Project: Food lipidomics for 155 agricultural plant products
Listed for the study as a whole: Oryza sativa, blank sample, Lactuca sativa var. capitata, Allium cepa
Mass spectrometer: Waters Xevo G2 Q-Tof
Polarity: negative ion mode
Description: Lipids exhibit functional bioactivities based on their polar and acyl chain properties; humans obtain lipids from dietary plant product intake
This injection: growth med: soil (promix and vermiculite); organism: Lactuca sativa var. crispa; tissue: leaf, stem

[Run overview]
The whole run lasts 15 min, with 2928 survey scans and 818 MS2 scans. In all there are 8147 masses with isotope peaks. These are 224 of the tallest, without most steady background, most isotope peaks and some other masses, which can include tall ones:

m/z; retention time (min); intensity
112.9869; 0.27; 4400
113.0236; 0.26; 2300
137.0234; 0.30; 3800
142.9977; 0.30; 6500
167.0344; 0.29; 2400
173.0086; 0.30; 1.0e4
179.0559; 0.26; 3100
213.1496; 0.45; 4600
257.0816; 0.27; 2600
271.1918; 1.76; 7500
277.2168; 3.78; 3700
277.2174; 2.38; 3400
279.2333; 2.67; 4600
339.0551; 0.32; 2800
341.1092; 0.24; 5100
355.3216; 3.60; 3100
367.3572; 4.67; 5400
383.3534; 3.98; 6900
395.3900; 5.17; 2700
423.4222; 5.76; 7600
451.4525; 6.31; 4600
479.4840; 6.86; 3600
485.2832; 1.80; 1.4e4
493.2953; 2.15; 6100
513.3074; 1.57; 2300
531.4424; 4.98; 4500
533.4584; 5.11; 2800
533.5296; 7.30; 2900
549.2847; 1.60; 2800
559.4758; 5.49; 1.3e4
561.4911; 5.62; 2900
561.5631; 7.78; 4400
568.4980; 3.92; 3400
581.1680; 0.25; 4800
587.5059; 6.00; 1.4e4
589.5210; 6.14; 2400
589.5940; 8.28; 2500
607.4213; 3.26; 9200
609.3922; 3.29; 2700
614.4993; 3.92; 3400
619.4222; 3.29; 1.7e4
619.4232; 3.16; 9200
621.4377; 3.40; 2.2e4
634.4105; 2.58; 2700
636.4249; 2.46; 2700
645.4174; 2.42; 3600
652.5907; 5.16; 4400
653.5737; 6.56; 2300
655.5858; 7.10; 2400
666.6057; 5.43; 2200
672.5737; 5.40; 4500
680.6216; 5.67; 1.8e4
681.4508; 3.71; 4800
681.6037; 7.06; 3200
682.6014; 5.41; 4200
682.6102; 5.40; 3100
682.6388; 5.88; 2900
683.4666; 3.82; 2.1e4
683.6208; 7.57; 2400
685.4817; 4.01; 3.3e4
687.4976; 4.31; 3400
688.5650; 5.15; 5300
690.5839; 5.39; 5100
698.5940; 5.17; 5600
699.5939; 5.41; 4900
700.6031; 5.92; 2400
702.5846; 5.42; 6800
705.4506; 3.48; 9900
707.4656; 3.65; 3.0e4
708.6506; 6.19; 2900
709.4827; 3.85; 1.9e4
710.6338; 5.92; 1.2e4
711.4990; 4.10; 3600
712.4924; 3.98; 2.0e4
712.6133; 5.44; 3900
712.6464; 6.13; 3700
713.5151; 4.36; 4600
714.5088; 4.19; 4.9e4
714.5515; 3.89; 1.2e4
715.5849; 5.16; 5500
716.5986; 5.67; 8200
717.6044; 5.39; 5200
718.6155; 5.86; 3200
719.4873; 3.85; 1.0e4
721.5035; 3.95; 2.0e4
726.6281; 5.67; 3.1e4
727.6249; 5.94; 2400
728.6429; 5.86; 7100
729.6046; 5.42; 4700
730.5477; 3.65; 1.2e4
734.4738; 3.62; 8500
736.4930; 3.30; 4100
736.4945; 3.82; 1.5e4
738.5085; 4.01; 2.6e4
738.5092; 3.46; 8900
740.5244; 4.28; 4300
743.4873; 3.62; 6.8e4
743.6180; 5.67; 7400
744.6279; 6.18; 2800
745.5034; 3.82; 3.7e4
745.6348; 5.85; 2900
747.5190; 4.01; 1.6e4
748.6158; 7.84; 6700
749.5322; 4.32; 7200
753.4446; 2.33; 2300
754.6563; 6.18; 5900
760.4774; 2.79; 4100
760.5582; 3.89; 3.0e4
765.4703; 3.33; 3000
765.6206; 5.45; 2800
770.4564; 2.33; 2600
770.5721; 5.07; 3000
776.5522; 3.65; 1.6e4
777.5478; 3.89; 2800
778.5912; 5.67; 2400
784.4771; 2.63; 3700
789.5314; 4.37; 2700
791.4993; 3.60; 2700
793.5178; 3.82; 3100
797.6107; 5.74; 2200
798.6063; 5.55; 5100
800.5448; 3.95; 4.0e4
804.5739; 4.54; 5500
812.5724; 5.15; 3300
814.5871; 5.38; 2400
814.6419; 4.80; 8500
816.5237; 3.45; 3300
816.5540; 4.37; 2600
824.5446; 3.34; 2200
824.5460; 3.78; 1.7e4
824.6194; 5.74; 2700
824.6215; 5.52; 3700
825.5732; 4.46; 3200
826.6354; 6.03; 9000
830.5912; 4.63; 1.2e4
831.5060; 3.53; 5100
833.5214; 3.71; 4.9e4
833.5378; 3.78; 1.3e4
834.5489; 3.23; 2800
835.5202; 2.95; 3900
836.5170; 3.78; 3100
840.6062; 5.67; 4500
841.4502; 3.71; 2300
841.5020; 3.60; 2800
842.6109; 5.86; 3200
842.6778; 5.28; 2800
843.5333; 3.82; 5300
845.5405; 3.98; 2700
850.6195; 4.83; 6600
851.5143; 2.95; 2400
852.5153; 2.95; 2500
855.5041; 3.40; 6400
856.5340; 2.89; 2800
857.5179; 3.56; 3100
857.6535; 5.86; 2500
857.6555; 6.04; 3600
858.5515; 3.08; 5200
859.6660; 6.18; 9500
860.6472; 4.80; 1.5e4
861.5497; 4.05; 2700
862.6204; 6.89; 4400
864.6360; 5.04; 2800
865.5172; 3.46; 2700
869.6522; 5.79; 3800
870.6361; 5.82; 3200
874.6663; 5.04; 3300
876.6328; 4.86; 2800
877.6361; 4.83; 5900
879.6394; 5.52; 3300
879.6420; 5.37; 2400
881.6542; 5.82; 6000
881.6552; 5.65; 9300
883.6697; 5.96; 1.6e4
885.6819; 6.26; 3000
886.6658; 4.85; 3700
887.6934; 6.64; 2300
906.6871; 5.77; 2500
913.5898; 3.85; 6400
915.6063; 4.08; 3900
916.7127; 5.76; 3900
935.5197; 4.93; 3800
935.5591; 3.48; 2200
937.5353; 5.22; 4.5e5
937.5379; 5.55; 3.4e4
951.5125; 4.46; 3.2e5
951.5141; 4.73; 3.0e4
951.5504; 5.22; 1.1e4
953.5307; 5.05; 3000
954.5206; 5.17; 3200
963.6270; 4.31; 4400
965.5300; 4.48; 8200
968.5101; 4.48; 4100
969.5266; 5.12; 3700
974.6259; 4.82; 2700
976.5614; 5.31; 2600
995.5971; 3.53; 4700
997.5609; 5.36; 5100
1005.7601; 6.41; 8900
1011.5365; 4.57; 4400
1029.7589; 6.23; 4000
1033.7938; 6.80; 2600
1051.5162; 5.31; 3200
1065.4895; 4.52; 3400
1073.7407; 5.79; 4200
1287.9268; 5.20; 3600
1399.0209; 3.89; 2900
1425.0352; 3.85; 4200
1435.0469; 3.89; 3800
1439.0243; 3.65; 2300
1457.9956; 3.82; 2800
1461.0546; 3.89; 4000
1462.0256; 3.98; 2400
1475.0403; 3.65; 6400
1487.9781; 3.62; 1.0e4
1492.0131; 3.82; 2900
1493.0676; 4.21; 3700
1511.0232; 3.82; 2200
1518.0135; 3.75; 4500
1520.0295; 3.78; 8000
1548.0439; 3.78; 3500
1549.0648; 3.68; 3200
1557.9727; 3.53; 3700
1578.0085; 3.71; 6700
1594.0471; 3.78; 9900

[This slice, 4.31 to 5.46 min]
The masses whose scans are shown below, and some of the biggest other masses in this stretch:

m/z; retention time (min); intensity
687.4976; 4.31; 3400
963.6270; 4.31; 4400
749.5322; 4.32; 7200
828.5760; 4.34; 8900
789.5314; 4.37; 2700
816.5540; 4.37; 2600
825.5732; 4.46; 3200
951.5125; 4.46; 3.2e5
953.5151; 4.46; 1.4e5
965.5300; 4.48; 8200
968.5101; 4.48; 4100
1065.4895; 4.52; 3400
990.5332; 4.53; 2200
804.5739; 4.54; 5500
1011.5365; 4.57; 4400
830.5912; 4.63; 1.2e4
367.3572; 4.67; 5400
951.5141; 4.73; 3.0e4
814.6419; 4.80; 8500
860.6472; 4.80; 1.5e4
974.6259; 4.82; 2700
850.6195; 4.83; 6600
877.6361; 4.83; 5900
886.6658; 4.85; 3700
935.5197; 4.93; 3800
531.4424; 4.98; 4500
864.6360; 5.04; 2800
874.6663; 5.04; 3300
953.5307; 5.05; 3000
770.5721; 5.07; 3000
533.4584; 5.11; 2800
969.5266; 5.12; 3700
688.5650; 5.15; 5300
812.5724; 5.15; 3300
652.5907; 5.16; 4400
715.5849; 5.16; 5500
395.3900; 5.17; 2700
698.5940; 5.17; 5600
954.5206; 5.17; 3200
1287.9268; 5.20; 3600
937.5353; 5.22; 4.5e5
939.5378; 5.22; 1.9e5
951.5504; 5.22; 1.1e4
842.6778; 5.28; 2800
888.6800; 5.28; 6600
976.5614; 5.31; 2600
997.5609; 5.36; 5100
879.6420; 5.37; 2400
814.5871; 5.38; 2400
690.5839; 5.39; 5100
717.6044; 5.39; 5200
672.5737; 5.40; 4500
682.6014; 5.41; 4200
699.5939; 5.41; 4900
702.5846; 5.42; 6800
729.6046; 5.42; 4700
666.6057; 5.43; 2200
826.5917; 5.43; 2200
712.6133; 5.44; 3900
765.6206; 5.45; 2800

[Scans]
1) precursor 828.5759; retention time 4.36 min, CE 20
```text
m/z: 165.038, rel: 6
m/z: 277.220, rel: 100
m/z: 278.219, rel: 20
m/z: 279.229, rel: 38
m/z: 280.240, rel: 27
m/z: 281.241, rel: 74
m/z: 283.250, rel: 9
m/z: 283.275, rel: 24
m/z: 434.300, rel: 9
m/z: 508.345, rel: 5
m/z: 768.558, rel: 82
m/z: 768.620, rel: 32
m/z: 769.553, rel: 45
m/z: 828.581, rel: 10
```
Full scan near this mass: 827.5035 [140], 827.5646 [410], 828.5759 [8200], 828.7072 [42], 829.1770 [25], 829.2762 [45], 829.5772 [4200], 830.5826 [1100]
Ion formula C45H83NO10P-; adduct and structure open.

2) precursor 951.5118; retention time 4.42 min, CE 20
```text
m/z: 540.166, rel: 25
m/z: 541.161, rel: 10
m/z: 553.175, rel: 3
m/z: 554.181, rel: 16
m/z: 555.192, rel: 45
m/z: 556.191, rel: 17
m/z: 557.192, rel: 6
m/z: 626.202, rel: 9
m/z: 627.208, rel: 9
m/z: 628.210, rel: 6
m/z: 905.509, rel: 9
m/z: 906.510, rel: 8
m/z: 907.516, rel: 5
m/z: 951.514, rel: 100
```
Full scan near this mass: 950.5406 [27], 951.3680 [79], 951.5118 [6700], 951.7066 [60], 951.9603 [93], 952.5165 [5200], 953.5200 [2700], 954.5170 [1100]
Mass differences fit CO2 to 907.516, CH2O2 to 905.509.

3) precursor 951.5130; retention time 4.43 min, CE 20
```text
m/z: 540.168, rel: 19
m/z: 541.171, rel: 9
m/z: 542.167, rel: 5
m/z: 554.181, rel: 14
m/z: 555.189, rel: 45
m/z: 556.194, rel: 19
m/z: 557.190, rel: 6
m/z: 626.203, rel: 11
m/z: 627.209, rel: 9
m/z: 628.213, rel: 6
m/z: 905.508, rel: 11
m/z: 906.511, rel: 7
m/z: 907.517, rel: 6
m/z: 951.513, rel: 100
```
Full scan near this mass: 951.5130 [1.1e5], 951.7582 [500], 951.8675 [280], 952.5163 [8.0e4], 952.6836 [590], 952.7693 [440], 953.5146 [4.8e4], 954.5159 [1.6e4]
Mass differences fit CO2 to 907.517, CH2O2 to 905.508.

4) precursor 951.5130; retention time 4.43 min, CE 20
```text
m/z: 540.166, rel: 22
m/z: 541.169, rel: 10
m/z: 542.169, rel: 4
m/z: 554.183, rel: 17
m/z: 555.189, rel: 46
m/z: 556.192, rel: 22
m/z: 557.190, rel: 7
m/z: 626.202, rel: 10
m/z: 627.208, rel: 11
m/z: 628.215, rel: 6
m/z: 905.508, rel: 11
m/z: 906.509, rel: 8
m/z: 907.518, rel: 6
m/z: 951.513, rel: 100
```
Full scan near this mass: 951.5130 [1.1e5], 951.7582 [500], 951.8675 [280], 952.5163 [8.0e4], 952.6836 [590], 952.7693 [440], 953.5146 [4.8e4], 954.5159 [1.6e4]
Mass differences fit CO2 to 907.518, CH2O2 to 905.508.

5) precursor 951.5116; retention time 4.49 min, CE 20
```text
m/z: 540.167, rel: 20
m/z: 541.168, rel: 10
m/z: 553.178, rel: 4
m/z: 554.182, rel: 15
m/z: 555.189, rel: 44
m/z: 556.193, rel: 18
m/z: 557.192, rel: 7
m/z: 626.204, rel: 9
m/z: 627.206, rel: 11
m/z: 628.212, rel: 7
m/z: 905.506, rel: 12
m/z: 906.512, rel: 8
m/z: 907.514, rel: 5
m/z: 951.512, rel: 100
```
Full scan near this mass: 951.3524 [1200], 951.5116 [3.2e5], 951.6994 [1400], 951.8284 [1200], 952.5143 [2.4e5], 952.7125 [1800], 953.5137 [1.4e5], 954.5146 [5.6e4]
Mass differences fit CO2 to 907.514, CH2O2 to 905.506.

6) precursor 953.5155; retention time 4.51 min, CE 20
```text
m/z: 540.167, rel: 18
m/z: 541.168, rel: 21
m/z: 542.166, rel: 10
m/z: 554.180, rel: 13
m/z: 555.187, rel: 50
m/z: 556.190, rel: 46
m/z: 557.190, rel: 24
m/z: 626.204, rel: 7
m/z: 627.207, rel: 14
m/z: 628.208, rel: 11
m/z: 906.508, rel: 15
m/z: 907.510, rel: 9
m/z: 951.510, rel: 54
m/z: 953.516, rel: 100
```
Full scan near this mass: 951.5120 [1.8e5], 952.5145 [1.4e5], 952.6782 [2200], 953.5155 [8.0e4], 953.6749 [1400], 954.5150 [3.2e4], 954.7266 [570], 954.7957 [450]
Mass differences fit CH2O2 to 907.510.

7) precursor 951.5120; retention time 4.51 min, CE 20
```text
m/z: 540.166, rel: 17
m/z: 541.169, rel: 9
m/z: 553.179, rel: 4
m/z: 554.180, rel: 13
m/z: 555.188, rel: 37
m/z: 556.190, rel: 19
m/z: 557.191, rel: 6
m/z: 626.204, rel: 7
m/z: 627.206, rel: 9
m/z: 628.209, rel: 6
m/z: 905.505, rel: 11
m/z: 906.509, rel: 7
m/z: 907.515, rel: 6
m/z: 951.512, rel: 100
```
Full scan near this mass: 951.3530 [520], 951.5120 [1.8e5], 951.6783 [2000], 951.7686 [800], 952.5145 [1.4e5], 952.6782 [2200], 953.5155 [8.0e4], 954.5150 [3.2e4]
Mass differences fit CO2 to 907.515, CH2O2 to 905.505.

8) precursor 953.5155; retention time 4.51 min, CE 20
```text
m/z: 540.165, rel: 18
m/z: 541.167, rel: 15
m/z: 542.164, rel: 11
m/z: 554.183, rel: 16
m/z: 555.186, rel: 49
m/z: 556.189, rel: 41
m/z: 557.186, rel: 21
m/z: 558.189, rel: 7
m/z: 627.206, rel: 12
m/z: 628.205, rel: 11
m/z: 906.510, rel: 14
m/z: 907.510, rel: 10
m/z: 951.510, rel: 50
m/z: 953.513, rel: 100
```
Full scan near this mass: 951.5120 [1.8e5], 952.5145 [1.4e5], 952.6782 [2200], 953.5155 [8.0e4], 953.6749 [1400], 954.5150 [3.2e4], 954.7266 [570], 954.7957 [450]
Mass differences fit CH2O2 to 907.510.

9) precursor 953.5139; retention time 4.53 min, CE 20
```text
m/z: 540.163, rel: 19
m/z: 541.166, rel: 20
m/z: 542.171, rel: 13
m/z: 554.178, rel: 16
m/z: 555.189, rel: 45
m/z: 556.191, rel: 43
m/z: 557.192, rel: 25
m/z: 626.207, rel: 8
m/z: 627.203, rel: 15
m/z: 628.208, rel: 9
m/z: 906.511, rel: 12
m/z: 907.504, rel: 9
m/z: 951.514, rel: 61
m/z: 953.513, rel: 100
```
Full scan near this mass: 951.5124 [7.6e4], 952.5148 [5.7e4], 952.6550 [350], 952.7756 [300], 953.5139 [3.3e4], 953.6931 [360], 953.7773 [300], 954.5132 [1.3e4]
Mass differences fit CH2O2 to 907.504.

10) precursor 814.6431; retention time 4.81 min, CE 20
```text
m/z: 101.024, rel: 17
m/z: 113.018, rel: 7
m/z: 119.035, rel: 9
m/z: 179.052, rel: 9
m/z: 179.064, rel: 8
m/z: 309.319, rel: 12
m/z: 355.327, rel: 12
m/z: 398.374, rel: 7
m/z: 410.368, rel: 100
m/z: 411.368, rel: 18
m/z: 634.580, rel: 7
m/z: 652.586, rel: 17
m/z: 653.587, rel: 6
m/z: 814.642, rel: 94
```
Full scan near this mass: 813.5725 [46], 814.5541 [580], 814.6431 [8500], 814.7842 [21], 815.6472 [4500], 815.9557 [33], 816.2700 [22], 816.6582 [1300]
Ion formula C46H88NO10-; adduct and structure open.

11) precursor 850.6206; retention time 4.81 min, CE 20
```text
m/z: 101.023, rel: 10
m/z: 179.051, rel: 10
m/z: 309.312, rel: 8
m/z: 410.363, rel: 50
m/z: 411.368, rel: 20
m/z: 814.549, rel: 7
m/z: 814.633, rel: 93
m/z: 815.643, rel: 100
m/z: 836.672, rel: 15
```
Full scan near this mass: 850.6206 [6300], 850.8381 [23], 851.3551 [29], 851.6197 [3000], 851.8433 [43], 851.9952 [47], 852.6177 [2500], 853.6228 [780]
C46H89ClNO10-; most likely C46H89NO10 as [M+Cl]-. No structure assigned. Confidence 0.76.
Peaks:
m/z 410.363 C25H48NO3-
m/z 179.051 C13H7O-

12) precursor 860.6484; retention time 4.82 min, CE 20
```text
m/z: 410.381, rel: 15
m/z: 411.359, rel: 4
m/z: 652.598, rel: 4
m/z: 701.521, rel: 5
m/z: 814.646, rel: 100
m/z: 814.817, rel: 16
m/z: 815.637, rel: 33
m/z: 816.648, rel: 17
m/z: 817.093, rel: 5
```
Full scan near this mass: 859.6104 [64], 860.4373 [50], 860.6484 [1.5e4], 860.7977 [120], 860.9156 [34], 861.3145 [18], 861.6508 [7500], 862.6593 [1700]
Elutes with scan 11, and together they fit one molecule, C46H89NO10, as [M+Cl]- there and [M+HCOO]- here. The ion is then C47H90NO12-.
Peaks:
m/z 814.646 C46H88NO10-
m/z 701.521 C39H73O10-
m/z 652.598 C44H78NO2-
m/z 410.381 C29H48N-

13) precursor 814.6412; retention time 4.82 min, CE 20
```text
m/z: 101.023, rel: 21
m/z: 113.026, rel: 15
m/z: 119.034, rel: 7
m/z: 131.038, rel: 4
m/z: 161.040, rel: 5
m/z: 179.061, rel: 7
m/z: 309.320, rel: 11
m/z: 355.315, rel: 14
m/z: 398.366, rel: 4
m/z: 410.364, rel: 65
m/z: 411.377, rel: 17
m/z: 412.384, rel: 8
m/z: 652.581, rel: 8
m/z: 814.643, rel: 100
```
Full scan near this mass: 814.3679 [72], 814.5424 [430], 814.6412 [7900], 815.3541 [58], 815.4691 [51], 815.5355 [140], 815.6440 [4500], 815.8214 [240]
Appears at about the same time as scan 11, and together they fit one molecule, C46H89NO10, as [M+Cl]- there and [M-H]- here. A weak lead: HexCer 40:1;O4, C46H89NO10, [M-H]-. Confidence 0.62.
Peaks:
m/z 814.643 C46H88NO10- (precursor)
m/z 410.364 C25H48NO3-
m/z 398.366 C24H48NO3-
m/z 119.034 C4H7O4-
m/z 113.026 C5H5O3-
m/z 101.023 C4H5O3-

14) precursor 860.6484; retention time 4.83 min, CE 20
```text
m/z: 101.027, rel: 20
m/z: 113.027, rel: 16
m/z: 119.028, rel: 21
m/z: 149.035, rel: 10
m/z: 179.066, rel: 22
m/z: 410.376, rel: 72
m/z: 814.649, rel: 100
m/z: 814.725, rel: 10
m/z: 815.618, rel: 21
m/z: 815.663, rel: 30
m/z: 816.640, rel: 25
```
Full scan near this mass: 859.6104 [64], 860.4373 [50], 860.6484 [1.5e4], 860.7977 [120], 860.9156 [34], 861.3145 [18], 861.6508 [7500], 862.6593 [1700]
Appears at about the same time as scan 13, and together they fit one molecule, C46H89NO10, as [M-H]- there and [M+HCOO]- here. So this ion is probably C47H90NO12-.

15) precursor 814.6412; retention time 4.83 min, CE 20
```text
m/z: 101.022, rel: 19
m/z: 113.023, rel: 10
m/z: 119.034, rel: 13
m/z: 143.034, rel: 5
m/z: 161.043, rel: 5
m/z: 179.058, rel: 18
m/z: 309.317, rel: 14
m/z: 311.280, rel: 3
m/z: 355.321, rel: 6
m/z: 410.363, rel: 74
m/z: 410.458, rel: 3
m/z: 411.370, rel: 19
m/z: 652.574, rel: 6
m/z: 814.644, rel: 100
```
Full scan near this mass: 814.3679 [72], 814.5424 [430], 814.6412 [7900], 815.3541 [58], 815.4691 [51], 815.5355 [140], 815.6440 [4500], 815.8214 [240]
Elutes with scan 11, and the two masses fit one molecule, C46H89NO10, as [M+Cl]- there and [M-H]- here. A weak lead: HexCer 40:1;O4, C46H89NO10, [M-H]-. Confidence 0.64.
Peaks:
m/z 814.644 C46H88NO10- (precursor)
m/z 410.363 C25H48NO3-
m/z 355.321 C22H43O3-
m/z 309.317 C21H41O-
m/z 143.034 C6H7O4-
m/z 119.034 C4H7O4-

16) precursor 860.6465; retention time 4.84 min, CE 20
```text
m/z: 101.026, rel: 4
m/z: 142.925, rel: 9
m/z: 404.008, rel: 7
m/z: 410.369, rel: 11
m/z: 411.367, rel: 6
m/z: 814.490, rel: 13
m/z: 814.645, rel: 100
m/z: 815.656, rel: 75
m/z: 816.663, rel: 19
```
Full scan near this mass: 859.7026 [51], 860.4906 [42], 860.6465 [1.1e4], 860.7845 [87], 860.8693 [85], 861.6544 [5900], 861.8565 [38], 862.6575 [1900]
Appears at about the same time as scan 13, and the two masses fit one molecule, C46H89NO10, as [M-H]- there and [M+HCOO]- here. That would make the ion C47H90NO12-.
Peaks:
m/z 816.663 C46H90NO10-
m/z 814.645 C46H88NO10-

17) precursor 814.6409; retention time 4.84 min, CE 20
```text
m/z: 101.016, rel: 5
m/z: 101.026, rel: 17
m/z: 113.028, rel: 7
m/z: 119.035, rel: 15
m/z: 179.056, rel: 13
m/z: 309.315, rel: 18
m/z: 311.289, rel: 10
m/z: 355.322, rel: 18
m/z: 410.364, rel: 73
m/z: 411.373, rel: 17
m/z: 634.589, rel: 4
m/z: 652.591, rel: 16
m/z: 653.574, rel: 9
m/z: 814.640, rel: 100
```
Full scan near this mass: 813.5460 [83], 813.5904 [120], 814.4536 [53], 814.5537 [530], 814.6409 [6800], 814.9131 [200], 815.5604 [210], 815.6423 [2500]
Elutes with scan 11, and together they fit one molecule, C46H89NO10, as [M+Cl]- there and [M-H]- here. A weak lead: HexCer 40:1;O4, C46H89NO10, [M-H]-. Confidence 0.63.
Peaks:
m/z 814.640 C46H88NO10- (precursor)
m/z 653.574 C40H77O6-
m/z 652.591 C40H78NO5-
m/z 634.589 C44H76NO-
m/z 410.364 C25H48NO3-
m/z 355.322 C22H43O3-
m/z 309.315 C21H41O-
m/z 179.056 C6H11O6-
m/z 119.035 C4H7O4-

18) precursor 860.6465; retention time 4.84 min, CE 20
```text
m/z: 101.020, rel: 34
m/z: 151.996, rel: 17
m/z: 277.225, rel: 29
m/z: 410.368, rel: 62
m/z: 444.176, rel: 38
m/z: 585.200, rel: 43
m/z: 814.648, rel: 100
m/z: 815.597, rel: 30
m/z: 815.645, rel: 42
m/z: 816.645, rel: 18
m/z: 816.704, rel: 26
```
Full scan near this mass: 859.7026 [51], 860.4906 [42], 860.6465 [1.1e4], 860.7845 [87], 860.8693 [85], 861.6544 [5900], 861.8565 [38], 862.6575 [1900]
Comes out with scan 13, and the two masses fit one molecule, C46H89NO10, as [M-H]- there and [M+HCOO]- here. So this ion is probably C47H90NO12-.

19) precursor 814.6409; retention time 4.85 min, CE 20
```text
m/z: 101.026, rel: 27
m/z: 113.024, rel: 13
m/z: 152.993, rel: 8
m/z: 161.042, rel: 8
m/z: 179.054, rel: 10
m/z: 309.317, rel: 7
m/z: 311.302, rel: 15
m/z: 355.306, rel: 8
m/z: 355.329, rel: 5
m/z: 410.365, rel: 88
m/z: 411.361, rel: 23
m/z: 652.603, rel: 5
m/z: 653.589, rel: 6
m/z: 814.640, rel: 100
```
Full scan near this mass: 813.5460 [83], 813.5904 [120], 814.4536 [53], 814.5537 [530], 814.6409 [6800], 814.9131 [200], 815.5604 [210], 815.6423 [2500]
Elutes with scan 11, and together they fit one molecule, C46H89NO10, as [M+Cl]- there and [M-H]- here. That would make the ion C46H88NO10-.
Peaks:
m/z 814.640 C46H88NO10- (precursor)
m/z 653.589 C44H77O3-
m/z 652.603 C44H78NO2-
m/z 411.361 C29H47O-
m/z 410.365 C25H48NO3-
m/z 309.317 C21H41O-
m/z 179.054 C6H11O6-
m/z 113.024 C5H5O3-

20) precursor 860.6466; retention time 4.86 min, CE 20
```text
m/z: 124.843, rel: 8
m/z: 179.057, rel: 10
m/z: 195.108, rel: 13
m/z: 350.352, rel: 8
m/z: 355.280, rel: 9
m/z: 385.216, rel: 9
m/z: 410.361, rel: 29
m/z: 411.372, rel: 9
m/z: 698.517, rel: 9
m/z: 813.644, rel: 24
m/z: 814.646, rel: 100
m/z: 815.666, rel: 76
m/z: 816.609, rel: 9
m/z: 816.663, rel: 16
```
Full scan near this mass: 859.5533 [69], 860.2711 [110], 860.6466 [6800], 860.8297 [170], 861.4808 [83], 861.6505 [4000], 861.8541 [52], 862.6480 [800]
Appears at about the same time as scan 13, and the two masses fit one molecule, C46H89NO10, as [M-H]- there and [M+HCOO]- here. The ion is then C47H90NO12-.
Peaks:
m/z 816.663 C46H90NO10-
m/z 814.646 C46H88NO10-
m/z 698.517 C39H72NO9-
m/z 410.361 C25H48NO3-
m/z 385.216 C27H29O2-
m/z 179.057 C6H11O6-

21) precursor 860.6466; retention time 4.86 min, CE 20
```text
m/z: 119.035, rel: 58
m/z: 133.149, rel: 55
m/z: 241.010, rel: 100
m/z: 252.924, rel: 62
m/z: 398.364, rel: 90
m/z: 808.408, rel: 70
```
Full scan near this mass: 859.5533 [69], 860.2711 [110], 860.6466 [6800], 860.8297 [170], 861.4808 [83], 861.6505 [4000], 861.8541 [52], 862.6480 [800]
Elutes with scan 13, and the two masses fit one molecule, C46H89NO10, as [M-H]- there and [M+HCOO]- here. That would make the ion C47H90NO12-.

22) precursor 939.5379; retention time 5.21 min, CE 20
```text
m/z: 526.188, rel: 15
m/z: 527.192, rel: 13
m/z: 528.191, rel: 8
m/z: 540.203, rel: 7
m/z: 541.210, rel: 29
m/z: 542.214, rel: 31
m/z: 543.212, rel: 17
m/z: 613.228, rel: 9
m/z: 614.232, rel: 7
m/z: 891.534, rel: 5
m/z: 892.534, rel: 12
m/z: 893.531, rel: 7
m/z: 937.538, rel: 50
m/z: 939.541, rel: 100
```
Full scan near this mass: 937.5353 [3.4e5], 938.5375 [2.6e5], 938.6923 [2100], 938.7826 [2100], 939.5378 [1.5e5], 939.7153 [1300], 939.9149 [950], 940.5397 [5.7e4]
Mass differences fit CH2O2 to 893.531, CH4S to 891.534.

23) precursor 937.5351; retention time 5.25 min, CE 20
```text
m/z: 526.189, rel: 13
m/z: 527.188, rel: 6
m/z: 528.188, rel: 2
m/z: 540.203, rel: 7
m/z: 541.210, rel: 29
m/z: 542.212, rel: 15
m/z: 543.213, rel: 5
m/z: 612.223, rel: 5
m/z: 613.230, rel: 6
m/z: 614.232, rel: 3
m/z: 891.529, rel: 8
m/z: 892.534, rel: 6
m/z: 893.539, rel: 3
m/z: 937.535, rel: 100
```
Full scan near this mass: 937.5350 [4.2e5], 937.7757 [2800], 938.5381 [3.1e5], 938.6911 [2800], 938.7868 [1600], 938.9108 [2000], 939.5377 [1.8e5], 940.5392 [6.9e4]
Mass differences fit CO2 to 893.539, CH2O2 to 891.529.

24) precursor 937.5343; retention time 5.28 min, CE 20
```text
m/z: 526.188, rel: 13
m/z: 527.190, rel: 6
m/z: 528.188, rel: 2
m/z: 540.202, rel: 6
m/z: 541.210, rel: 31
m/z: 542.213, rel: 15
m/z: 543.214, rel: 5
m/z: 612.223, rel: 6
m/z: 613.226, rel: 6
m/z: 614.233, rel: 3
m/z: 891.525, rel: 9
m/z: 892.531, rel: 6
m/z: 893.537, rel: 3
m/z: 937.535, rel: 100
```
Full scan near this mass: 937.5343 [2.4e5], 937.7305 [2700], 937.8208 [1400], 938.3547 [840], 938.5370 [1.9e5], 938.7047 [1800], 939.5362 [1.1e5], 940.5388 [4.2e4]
Mass differences fit CO2 to 893.537, CH2O2 to 891.525.

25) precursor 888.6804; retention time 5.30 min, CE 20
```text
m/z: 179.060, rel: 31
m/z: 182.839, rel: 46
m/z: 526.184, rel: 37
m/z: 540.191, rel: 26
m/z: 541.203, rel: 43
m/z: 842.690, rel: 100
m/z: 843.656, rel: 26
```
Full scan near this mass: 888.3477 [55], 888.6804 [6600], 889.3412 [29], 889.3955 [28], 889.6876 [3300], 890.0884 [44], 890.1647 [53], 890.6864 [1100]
Best ion formula, uncertain: C49H94NO12-.

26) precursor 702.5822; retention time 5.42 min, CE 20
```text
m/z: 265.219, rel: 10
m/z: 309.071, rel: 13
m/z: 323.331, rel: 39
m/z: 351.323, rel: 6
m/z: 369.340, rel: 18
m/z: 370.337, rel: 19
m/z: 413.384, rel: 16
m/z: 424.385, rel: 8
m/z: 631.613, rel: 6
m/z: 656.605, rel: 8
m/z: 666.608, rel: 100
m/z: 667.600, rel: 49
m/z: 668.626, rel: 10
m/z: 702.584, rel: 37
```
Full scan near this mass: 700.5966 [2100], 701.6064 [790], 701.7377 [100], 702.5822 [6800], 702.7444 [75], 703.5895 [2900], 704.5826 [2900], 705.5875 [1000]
A weak lead: Cer 41:1;O4, C41H81NO5, [M+Cl]-. This ion alone may not settle the call. Confidence 0.77.
Peaks:
m/z 702.584 C41H81ClNO5- (precursor)
m/z 666.608 C41H80NO5-
m/z 323.331 C22H43O-
m/z 265.219 C17H29O2-

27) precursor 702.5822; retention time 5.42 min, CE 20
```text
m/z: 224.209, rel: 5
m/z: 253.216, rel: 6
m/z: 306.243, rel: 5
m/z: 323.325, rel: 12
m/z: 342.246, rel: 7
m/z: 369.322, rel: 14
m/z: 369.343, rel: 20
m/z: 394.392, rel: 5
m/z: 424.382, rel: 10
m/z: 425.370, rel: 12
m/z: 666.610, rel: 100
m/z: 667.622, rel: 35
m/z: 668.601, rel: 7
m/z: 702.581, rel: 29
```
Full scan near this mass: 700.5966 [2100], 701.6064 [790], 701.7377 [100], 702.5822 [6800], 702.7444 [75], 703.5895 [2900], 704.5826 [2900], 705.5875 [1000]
Ion formula C41H81ClNO5-; adduct and structure open. This ion alone may not settle the call.

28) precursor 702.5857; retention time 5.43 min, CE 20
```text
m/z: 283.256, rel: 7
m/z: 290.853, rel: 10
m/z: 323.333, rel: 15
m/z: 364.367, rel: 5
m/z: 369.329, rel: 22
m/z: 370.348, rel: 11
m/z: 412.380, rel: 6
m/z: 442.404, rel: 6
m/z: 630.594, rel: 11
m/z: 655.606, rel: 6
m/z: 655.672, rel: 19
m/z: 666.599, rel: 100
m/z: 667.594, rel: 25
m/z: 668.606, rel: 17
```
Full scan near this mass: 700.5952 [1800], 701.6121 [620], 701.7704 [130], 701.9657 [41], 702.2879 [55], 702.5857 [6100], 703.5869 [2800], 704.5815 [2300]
A weak lead: Cer 41:1;O4, C41H81NO5, [M+Cl]-. This ion alone may not settle the call. Confidence 0.51.
Peaks:
m/z 666.599 C41H80NO5-
m/z 630.594 C39H81ClNO2-
m/z 412.380 C25H50NO3-
m/z 370.348 C26H44N-
m/z 369.329 C24H46Cl-
m/z 323.333 C22H43O-

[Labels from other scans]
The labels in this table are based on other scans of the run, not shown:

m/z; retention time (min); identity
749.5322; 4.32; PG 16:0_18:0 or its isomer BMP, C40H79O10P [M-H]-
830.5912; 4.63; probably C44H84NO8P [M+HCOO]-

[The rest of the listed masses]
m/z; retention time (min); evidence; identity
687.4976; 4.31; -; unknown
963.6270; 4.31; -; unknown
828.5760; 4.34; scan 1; probably C45H83NO10P-
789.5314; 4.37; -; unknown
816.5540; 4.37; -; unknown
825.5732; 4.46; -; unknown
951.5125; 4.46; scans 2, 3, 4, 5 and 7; unknown
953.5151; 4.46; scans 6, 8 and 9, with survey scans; probably an isotope peak of 951.5125
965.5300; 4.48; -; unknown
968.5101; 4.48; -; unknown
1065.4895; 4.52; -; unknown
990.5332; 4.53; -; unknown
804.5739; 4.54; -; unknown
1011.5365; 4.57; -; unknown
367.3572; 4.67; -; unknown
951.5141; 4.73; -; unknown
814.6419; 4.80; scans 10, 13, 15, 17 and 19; tentatively HexCer 40:1;O4, C46H89NO10 [M-H]-
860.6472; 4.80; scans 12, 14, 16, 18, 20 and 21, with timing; probably [M+HCOO]- of the molecule that gives 814.6419 (tentatively HexCer 40:1;O4)
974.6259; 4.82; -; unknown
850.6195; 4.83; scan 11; probably C46H89NO10 [M+Cl]-
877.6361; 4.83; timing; probably [M+NO3]- of the molecule that gives 850.6195 (C46H89NO10)
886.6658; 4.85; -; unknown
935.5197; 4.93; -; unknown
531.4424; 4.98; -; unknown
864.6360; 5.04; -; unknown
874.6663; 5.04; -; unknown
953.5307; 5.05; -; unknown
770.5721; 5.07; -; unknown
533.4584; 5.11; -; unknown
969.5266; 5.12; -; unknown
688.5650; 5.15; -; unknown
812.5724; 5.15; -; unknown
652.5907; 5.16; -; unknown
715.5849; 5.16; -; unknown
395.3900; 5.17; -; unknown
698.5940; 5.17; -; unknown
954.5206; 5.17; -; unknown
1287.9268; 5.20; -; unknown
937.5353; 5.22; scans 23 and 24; unknown
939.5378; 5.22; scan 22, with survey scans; probably an isotope peak of 937.5353
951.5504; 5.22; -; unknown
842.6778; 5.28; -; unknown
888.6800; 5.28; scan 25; tentatively C49H94NO12-
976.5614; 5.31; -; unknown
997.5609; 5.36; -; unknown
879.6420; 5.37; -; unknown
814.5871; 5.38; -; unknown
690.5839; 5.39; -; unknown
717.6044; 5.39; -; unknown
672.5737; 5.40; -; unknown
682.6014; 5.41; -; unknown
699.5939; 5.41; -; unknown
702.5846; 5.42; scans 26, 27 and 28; tentatively Cer 41:1;O4, C41H81NO5 [M+Cl]-
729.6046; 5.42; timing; probably [M+NO3]- of the molecule that gives 702.5846 (tentatively Cer 41:1;O4)
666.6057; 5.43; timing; probably [M-H]- of the molecule that gives 702.5846 (tentatively Cer 41:1;O4)
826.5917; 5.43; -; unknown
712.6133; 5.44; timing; probably [M+HCOO]- of the molecule that gives 702.5846 (tentatively Cer 41:1;O4)
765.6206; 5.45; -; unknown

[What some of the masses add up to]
- At 4.80 min, 2 masses probably come from one molecule, tentatively HexCer 40:1;O4 (C46H89NO10): 814.6419 [M-H]- and 860.6472 [M+HCOO]-.
- At 4.83 min, 2 masses probably come from one molecule, C46H89NO10: 850.6195 [M+Cl]- and 877.6361 [M+NO3]-.
- At 5.42 min, 4 masses probably come from one molecule, tentatively Cer 41:1;O4 (C41H81NO5): 702.5846 [M+Cl]-, 666.6057 [M-H]-, 712.6133 [M+HCOO]- and 729.6046 [M+NO3]-.